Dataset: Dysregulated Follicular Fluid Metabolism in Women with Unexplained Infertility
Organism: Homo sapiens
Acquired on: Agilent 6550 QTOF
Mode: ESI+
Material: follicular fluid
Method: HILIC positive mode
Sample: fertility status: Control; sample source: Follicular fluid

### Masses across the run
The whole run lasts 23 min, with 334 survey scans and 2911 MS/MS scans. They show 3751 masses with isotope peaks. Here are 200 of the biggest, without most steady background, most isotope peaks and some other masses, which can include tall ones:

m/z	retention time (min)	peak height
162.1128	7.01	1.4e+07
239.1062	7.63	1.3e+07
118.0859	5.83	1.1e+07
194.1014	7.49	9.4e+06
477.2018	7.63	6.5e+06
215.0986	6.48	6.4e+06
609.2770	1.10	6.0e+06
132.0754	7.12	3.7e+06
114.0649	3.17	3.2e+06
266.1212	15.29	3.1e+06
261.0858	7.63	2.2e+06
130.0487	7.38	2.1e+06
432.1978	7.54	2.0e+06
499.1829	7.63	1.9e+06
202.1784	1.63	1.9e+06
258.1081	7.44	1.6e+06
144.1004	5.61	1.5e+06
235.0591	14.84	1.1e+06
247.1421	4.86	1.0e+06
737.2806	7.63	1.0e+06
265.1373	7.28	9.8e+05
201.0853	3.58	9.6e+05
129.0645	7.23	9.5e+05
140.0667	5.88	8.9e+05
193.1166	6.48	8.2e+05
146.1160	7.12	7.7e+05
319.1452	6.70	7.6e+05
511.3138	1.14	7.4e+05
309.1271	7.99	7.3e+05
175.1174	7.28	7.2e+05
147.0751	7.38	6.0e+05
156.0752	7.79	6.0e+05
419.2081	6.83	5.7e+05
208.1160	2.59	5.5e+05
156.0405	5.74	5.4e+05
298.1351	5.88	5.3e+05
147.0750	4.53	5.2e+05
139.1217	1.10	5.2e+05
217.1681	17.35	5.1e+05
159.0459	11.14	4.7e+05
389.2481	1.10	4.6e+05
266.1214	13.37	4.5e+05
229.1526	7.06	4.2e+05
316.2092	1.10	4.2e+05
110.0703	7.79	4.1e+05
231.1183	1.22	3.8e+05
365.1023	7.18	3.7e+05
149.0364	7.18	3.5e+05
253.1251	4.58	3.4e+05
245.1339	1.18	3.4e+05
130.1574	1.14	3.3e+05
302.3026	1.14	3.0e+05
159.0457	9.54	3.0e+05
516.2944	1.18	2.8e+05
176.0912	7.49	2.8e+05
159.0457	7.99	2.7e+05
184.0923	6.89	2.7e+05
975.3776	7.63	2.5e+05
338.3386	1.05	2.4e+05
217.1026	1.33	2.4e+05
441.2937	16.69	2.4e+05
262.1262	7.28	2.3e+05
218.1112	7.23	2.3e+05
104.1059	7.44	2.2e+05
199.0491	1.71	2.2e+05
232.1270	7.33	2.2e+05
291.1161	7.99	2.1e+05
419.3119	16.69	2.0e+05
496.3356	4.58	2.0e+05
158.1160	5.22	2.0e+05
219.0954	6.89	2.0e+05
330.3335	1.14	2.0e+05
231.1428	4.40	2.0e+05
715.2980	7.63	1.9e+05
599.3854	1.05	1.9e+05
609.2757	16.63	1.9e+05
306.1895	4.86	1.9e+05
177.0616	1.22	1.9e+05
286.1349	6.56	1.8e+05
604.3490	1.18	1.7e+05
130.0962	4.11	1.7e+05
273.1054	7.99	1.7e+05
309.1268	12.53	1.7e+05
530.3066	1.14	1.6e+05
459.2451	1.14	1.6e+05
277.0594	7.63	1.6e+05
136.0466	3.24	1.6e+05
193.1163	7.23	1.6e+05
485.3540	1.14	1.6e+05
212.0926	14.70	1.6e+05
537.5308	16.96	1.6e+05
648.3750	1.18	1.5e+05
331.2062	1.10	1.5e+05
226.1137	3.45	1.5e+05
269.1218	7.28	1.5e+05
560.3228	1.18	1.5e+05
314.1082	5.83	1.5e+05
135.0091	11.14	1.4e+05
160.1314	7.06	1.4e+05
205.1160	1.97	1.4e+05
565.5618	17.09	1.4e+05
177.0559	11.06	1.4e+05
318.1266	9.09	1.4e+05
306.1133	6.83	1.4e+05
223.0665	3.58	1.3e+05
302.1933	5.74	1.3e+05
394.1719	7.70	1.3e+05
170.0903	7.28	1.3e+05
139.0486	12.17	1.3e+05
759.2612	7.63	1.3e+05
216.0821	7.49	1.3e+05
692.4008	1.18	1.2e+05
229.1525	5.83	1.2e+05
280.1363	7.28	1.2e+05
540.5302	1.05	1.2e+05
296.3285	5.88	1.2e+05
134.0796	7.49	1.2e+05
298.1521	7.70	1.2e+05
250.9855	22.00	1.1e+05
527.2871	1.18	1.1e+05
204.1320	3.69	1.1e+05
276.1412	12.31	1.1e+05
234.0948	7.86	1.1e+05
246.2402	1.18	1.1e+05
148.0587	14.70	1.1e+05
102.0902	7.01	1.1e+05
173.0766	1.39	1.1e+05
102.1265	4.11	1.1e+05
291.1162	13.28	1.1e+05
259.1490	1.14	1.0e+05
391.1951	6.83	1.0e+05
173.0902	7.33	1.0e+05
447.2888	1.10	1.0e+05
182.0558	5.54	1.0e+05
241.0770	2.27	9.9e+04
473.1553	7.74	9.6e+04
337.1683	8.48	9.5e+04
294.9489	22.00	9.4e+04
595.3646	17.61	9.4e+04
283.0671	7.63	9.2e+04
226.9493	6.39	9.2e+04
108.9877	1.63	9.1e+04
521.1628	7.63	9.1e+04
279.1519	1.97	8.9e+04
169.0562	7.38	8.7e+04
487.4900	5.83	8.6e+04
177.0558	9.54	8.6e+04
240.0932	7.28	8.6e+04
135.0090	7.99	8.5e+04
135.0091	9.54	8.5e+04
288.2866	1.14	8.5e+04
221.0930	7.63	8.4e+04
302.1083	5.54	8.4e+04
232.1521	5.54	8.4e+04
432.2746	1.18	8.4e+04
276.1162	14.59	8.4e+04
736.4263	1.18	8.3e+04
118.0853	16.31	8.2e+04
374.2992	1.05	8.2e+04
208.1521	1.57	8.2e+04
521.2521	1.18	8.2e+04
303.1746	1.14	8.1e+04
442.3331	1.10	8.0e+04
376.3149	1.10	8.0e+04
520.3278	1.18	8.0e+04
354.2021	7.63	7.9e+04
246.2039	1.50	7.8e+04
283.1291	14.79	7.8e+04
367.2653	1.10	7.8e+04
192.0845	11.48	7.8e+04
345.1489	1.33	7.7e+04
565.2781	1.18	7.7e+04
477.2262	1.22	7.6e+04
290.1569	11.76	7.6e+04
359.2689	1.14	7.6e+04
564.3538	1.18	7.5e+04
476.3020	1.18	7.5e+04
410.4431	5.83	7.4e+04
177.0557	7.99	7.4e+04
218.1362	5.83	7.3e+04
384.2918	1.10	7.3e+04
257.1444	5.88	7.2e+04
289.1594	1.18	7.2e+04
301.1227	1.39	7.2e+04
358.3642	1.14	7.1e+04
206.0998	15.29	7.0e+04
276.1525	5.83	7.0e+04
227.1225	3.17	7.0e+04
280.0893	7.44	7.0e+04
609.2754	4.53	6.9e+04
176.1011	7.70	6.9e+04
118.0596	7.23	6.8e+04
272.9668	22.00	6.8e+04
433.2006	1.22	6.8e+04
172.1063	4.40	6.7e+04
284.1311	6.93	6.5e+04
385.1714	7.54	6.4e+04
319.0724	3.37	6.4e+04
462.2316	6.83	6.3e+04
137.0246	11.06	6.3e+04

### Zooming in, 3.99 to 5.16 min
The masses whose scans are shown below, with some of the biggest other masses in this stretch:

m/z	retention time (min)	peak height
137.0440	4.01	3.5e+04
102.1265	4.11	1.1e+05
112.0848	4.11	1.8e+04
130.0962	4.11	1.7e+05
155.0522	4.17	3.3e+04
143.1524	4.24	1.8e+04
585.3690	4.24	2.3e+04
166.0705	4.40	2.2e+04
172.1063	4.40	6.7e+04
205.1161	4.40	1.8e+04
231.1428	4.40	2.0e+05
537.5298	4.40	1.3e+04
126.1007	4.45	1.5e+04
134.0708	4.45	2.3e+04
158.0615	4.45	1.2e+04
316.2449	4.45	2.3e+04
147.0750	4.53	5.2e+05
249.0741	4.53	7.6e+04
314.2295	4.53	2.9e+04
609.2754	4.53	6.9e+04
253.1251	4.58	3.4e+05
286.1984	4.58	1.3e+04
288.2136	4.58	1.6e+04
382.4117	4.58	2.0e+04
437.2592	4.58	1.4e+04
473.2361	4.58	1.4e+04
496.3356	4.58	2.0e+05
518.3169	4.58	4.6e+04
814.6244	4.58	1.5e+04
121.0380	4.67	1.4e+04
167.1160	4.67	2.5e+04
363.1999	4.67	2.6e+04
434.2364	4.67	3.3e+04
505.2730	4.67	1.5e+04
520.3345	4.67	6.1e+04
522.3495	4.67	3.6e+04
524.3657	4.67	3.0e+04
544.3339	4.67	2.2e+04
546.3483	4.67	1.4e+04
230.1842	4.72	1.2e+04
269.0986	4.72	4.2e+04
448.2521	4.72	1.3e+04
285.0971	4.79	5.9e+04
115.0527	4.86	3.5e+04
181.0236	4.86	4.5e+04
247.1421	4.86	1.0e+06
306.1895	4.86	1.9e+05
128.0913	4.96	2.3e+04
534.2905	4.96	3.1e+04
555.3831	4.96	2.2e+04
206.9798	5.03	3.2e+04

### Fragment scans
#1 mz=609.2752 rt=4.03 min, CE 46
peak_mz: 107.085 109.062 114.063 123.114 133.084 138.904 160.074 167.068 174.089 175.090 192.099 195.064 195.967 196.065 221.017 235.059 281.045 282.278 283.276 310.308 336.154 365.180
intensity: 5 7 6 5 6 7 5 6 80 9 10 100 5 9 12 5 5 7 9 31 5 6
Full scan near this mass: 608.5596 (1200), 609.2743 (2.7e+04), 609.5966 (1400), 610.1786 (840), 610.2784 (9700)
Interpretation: Tentative: Reserpine (C33H40N2O9, [M+H]+), COC(=O)C1C2CC3c4[nH]c5cc(OC)ccc5c4CCN3CC2CC(OC(=O)c2cc(OC)c(OC)c(OC)c2)C1OC, or a close isomer. Belongs to Alkaloids and derivatives / Yohimbine alkaloids.
Annotated peaks: 160.074 C10H10NO+; 174.089 C11H12NO+; 195.064 C10H11O4+

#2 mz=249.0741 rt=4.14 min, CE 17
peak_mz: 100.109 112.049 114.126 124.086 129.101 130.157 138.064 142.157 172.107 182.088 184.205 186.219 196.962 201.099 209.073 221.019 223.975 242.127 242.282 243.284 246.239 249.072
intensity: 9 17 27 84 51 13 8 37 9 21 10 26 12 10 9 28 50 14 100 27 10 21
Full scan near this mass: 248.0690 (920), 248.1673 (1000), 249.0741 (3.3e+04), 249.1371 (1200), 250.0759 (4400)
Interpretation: By mass alone: 138.064 C6H8N3O+, 124.086 C6H10N3+, 112.049 C4H6N3O+. No confident formula. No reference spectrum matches.

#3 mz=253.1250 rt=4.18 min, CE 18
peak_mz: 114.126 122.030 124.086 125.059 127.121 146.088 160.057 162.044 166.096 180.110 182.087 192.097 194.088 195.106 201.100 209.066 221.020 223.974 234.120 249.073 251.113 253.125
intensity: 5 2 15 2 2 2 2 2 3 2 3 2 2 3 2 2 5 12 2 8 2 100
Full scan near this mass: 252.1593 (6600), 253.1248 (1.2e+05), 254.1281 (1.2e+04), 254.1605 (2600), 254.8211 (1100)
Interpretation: By mass alone: 124.086 C6H10N3+. No confident formula. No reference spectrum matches.

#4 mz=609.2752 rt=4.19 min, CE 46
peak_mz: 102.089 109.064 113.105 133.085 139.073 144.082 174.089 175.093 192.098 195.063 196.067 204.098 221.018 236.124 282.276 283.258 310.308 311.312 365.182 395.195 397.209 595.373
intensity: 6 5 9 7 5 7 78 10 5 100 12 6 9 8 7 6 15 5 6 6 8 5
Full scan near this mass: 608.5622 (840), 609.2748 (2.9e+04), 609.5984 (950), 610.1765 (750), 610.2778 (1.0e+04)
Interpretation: C33H40N2O9, [M+H]+: Reserpine or an isomer (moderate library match). COc1cc(C(=O)OC2CC3CN4CCc5c([nH]c6cc(OC)ccc56)C4CC3C(C(=O)OC)C2OC)cc(OC)c1OC. Class: Yohimbine alkaloids.
Annotated peaks: 174.089 C11H12NO+; 195.063 C10H11O4+; 365.182 C22H25N2O3+; 397.209 C23H29N2O4+

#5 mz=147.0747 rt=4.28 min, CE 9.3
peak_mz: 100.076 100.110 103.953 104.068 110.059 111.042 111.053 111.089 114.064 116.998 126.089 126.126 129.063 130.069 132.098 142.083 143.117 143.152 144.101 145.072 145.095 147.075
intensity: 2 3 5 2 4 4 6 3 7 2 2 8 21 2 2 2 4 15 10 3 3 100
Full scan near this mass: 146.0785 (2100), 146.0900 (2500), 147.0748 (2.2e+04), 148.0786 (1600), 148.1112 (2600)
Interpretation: Precursor loses H2O to 129.063, 2 H2O to 111.053. No confident formula. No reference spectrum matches.

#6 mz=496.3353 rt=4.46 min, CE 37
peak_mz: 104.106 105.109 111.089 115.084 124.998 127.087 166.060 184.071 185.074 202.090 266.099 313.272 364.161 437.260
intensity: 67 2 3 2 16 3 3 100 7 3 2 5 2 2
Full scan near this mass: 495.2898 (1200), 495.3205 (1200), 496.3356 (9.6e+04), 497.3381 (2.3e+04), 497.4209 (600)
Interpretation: C24H50NO7P, [M+H]+: LPC 16:0 or an isomer (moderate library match). Compound class: lysophosphatidylcholine.
Annotated peaks: 104.106 C5H14NO+; 166.060 C5H13NO3P+; 184.071 C5H15NO4P+; 313.272 C19H37O3+

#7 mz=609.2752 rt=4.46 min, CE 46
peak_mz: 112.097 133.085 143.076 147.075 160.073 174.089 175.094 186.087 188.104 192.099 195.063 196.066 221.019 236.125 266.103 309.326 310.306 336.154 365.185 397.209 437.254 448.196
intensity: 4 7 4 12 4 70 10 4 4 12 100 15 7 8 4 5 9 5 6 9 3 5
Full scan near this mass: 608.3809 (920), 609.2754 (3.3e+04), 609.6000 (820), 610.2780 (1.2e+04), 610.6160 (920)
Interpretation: Formula C33H40N2O9, ion [M+H]+. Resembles Reserpine (COC(=O)C1C2CC3c4[nH]c5cc(OC)ccc5c4CCN3CC2CC(OC(=O)c2cc(OC)c(OC)c(OC)c2)C1OC) but not peak for peak; possibly an isomer. Class: Yohimbine alkaloids.
Annotated peaks: 160.073 C10H10NO+; 174.089 C11H12NO+; 188.104 C12H14NO+; 192.099 C11H14NO2+; 195.063 C10H11O4+; 365.185 C22H25N2O3+; 397.209 C23H29N2O4+

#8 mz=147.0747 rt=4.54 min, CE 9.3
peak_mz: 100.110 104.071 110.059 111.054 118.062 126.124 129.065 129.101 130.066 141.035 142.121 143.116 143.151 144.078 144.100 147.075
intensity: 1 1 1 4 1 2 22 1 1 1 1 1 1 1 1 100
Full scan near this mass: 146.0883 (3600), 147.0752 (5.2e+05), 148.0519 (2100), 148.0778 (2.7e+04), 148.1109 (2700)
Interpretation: Likely formula C5H10N2O3 ([M+H]+, ion C5H11N2O3+). (p = 0.84).
Annotated peaks: 111.054 C5H7N2O+; 129.065 C5H9N2O2+; 147.075 C5H11N2O3+ precursor

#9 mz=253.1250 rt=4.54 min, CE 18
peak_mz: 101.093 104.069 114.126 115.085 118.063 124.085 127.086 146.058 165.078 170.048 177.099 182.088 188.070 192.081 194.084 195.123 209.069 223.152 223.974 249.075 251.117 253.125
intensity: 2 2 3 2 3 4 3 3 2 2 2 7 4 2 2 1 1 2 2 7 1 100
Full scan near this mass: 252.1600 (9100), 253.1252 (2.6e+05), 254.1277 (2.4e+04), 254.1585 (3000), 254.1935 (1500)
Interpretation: By mass alone: 127.086 C6H11N2O+, 115.085 C5H11N2O+. No confident formula. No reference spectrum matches.

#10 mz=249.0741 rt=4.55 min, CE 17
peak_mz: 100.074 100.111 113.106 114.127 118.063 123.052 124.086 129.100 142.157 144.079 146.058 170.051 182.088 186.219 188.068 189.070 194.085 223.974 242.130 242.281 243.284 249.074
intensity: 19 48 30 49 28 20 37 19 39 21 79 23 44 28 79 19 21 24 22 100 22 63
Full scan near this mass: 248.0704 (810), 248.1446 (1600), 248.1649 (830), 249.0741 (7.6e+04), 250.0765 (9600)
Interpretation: By mass alone: 144.079 C10H10N+, 124.086 C6H10N3+, 113.106 C6H13N2+, 100.111 C6H14N+. No confident formula. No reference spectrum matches.

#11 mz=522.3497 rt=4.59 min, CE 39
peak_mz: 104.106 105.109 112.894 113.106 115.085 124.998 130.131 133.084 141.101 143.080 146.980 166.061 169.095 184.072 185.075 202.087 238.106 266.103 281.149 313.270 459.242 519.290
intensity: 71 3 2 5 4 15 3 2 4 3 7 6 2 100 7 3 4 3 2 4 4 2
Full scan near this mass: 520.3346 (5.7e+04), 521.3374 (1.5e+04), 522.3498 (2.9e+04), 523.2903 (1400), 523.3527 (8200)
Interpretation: The ion is C26H53NO7P+. (p = 1.00). Class: Glycerophospholipids.
Annotated peaks: 104.106 C5H14NO+; 124.998 C2H6O4P+; 166.061 C5H13NO3P+; 184.072 C5H15NO4P+; 238.106 C12H16NO4+

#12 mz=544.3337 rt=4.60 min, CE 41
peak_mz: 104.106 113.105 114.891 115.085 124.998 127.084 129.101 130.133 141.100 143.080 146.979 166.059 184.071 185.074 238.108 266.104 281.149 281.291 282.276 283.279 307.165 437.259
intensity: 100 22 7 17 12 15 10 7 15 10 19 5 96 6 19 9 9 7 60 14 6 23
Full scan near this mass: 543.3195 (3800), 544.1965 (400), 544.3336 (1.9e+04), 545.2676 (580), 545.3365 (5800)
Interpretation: The ion is C26H52NNaO7P+. (p = 0.98). Class: Glycerophospholipids. Another ion of the same compound would help confirm this.
Annotated peaks: 104.106 C5H14NO+; 282.276 C18H36NO+; 307.165 C14H28O5P+; 437.259 C19H43NaO7P+

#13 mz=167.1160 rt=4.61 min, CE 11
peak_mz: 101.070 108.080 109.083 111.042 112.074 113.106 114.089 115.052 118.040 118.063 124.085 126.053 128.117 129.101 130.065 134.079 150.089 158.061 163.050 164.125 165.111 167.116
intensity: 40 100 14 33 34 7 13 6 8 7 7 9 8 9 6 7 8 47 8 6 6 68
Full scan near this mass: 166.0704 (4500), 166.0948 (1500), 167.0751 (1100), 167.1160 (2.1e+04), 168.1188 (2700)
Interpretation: By mass alone: 124.085 C6H10N3+, 113.106 C6H13N2+, 108.080 C7H10N+, 101.070 C4H9N2O+. No confident formula. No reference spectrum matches.

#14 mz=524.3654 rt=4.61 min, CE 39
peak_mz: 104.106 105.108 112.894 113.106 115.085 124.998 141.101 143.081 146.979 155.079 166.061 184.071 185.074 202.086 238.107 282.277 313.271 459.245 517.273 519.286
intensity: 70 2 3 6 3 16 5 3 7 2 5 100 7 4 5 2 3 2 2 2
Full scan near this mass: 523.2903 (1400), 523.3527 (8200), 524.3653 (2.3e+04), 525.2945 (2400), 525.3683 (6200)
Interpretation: The ion is C26H55NO7P+. (p = 1.00). Class: Glycerophospholipids.
Annotated peaks: 104.106 C5H14NO+; 124.998 C2H6O4P+; 166.061 C5H13NO3P+; 184.071 C5H15NO4P+

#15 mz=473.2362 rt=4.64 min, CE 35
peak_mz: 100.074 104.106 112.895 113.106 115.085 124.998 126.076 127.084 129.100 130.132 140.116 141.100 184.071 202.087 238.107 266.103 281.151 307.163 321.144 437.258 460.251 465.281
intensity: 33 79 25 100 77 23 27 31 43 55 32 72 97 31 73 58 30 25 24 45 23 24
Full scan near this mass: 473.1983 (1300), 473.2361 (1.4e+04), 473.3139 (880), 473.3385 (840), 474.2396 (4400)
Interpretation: Precursor loses HCl to 437.258. By mass alone: 130.132 C6H16N3+, 115.085 C5H11N2O+, 113.106 C6H13N2+, 104.106 C5H14NO+. No confident formula. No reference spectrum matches.

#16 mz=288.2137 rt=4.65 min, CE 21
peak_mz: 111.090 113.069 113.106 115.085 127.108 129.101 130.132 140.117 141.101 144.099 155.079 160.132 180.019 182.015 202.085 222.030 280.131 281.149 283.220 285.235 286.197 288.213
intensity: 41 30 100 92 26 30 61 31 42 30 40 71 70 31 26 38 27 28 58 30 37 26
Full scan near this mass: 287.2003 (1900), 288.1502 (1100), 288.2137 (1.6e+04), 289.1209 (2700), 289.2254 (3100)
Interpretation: Tentative composition C15H30NO4+. This scan alone may not settle the call. Much of the strong signal is not assigned to this ion.

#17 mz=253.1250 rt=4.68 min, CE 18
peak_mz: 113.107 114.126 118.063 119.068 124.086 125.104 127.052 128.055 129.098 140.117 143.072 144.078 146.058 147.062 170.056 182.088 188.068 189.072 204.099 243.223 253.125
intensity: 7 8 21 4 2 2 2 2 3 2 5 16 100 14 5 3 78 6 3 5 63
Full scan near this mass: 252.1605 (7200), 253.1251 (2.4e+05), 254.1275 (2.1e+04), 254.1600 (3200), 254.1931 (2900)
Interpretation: By mass alone: 113.107 C6H13N2+. No confident formula. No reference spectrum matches.

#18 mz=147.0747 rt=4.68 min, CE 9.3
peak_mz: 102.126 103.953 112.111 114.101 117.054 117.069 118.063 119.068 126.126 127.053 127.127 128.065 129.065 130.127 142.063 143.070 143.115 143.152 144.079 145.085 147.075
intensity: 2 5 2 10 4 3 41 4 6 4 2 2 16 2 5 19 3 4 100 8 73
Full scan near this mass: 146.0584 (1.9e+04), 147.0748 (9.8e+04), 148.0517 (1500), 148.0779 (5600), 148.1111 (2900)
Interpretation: The ion is C5H11N2O3+. This scan alone may not settle the call.

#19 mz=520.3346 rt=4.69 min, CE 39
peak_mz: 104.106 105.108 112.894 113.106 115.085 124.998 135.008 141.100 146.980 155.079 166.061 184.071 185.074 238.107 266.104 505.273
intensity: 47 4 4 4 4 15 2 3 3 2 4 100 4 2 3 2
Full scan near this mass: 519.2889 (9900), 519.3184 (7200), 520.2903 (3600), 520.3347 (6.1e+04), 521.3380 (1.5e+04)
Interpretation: Likely formula C26H50NO7P ([M+H]+, ion C26H51NO7P+). (p = 0.94). Class: Glycerophospholipids.
Annotated peaks: 104.106 C5H14NO+; 124.998 C2H6O4P+; 184.071 C5H15NO4P+

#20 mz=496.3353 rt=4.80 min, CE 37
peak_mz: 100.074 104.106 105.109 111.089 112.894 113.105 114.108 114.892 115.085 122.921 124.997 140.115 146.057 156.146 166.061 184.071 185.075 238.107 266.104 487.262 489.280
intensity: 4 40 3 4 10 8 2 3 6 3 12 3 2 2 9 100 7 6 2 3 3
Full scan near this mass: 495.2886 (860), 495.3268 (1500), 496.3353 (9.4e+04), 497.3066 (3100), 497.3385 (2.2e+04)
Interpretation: Lipid: LPC 16:0 (C24H50NO7P, [M+H]+).
Annotated peaks: 104.106 C5H14NO+; 166.061 C5H13NO3P+; 184.071 C5H15NO4P+

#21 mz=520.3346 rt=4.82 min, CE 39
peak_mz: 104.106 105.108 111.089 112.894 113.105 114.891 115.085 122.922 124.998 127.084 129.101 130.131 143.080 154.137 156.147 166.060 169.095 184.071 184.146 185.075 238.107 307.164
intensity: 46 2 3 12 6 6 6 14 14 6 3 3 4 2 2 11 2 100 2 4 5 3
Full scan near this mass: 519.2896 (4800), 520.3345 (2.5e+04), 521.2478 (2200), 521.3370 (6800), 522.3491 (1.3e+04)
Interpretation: LPC 18:2, C26H50NO7P, [M+H]+; lysophosphatidylcholine by its class-specific fragments. The chain is known only by its carbons and double bonds.
Annotated peaks: 104.106 C5H14NO+; 124.998 C2H6O4P+; 184.071 C5H15NO4P+

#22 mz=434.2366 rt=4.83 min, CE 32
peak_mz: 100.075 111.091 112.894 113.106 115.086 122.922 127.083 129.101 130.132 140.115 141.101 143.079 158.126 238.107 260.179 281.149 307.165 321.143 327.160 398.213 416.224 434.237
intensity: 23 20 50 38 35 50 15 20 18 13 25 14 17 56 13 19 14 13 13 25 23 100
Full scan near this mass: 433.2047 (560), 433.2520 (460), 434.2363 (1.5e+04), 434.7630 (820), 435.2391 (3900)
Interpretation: Precursor loses H2O to 416.224. By mass alone: 130.132 C6H16N3+, 115.086 C5H11N2O+, 113.106 C6H13N2+, 111.091 C6H11N2+. No confident formula. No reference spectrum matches.

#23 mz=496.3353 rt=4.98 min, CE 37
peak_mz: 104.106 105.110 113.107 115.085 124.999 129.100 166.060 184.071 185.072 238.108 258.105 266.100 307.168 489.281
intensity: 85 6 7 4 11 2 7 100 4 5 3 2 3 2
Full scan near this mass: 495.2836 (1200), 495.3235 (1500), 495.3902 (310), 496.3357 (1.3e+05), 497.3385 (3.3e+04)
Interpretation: LPC 16:0, C24H50NO7P, [M+H]+; lysophosphatidylcholine by its class-specific fragments. Branching and the place of the chain on the backbone are not determined.
Annotated peaks: 104.106 C5H14NO+; 124.999 C2H6O4P+; 184.071 C5H15NO4P+

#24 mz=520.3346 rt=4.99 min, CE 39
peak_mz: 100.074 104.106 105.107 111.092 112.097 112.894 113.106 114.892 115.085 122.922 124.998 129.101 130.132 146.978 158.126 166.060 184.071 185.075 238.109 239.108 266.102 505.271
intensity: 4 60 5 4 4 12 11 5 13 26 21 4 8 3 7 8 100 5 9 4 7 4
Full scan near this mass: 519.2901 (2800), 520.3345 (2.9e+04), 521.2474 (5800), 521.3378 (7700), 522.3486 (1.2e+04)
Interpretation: A weak lead: LPC 18:2, C26H50NO7P, [M+H]+. (p = 0.61).
Annotated peaks: 104.106 C5H14NO+; 124.998 C2H6O4P+; 166.060 C5H13NO3P+; 184.071 C5H15NO4P+

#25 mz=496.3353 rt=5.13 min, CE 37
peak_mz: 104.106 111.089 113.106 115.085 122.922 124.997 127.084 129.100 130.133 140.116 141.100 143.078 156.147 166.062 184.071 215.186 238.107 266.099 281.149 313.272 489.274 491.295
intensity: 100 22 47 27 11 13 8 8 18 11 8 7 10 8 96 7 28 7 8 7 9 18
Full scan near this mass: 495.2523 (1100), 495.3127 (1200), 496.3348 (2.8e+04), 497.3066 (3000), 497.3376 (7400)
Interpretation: LPC 16:0, C24H50NO7P, [M+H]+; lysophosphatidylcholine by its class-specific fragments.
Annotated peaks: 104.106 C5H14NO+; 166.062 C5H13NO3P+; 184.071 C5H15NO4P+; 281.149 C12H26O5P+; 313.272 C19H37O3+

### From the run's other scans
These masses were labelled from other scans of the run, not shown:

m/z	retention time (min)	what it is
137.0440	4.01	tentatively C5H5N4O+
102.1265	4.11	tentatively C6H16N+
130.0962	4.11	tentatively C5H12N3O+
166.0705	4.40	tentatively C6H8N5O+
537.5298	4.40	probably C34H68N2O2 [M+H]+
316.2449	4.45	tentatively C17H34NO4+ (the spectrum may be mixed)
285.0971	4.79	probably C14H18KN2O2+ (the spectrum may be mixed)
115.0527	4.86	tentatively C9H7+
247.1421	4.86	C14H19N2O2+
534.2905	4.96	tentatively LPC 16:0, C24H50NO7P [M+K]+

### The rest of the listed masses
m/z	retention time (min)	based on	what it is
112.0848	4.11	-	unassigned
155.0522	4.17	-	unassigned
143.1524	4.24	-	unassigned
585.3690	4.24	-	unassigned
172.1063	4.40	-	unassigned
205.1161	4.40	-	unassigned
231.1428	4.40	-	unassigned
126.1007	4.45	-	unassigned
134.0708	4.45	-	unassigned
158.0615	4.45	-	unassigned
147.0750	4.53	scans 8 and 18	probably C5H10N2O3 [M+H]+
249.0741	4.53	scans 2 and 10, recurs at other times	unassigned (perhaps background, or a peak's tail)
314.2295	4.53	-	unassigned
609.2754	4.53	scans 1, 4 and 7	tentatively Reserpine or an isomer, C33H40N2O9 [M+H]+, often an added standard
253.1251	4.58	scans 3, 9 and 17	unassigned
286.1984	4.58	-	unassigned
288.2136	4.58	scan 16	tentatively C15H30NO4+ (the spectrum may be mixed)
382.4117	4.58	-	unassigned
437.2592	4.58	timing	probably an in-source fragment of the molecule that gives 544.3339 (C26H52NNaO7P+)
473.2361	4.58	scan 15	unassigned
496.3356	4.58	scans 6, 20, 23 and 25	LPC 16:0, C24H50NO7P [M+H]+
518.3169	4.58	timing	probably [M+Na]+ of the molecule that gives 496.3356 (LPC 16:0)
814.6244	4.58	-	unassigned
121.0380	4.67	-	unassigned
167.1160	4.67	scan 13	unassigned
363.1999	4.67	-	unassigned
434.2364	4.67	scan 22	unassigned
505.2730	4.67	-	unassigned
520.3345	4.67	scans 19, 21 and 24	LPC 18:2, C26H50NO7P [M+H]+
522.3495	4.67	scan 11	C26H53NO7P+
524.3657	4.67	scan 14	C26H55NO7P+
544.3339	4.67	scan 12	probably C26H52NNaO7P+
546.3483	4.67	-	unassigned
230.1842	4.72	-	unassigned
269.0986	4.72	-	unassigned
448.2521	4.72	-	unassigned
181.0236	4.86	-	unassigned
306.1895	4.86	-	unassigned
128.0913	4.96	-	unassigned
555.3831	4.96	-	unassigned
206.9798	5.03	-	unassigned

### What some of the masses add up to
- At 4.58 min, 2 masses probably come from one molecule, LPC 16:0 (C24H50NO7P): 496.3356 [M+H]+ and 518.3169 [M+Na]+.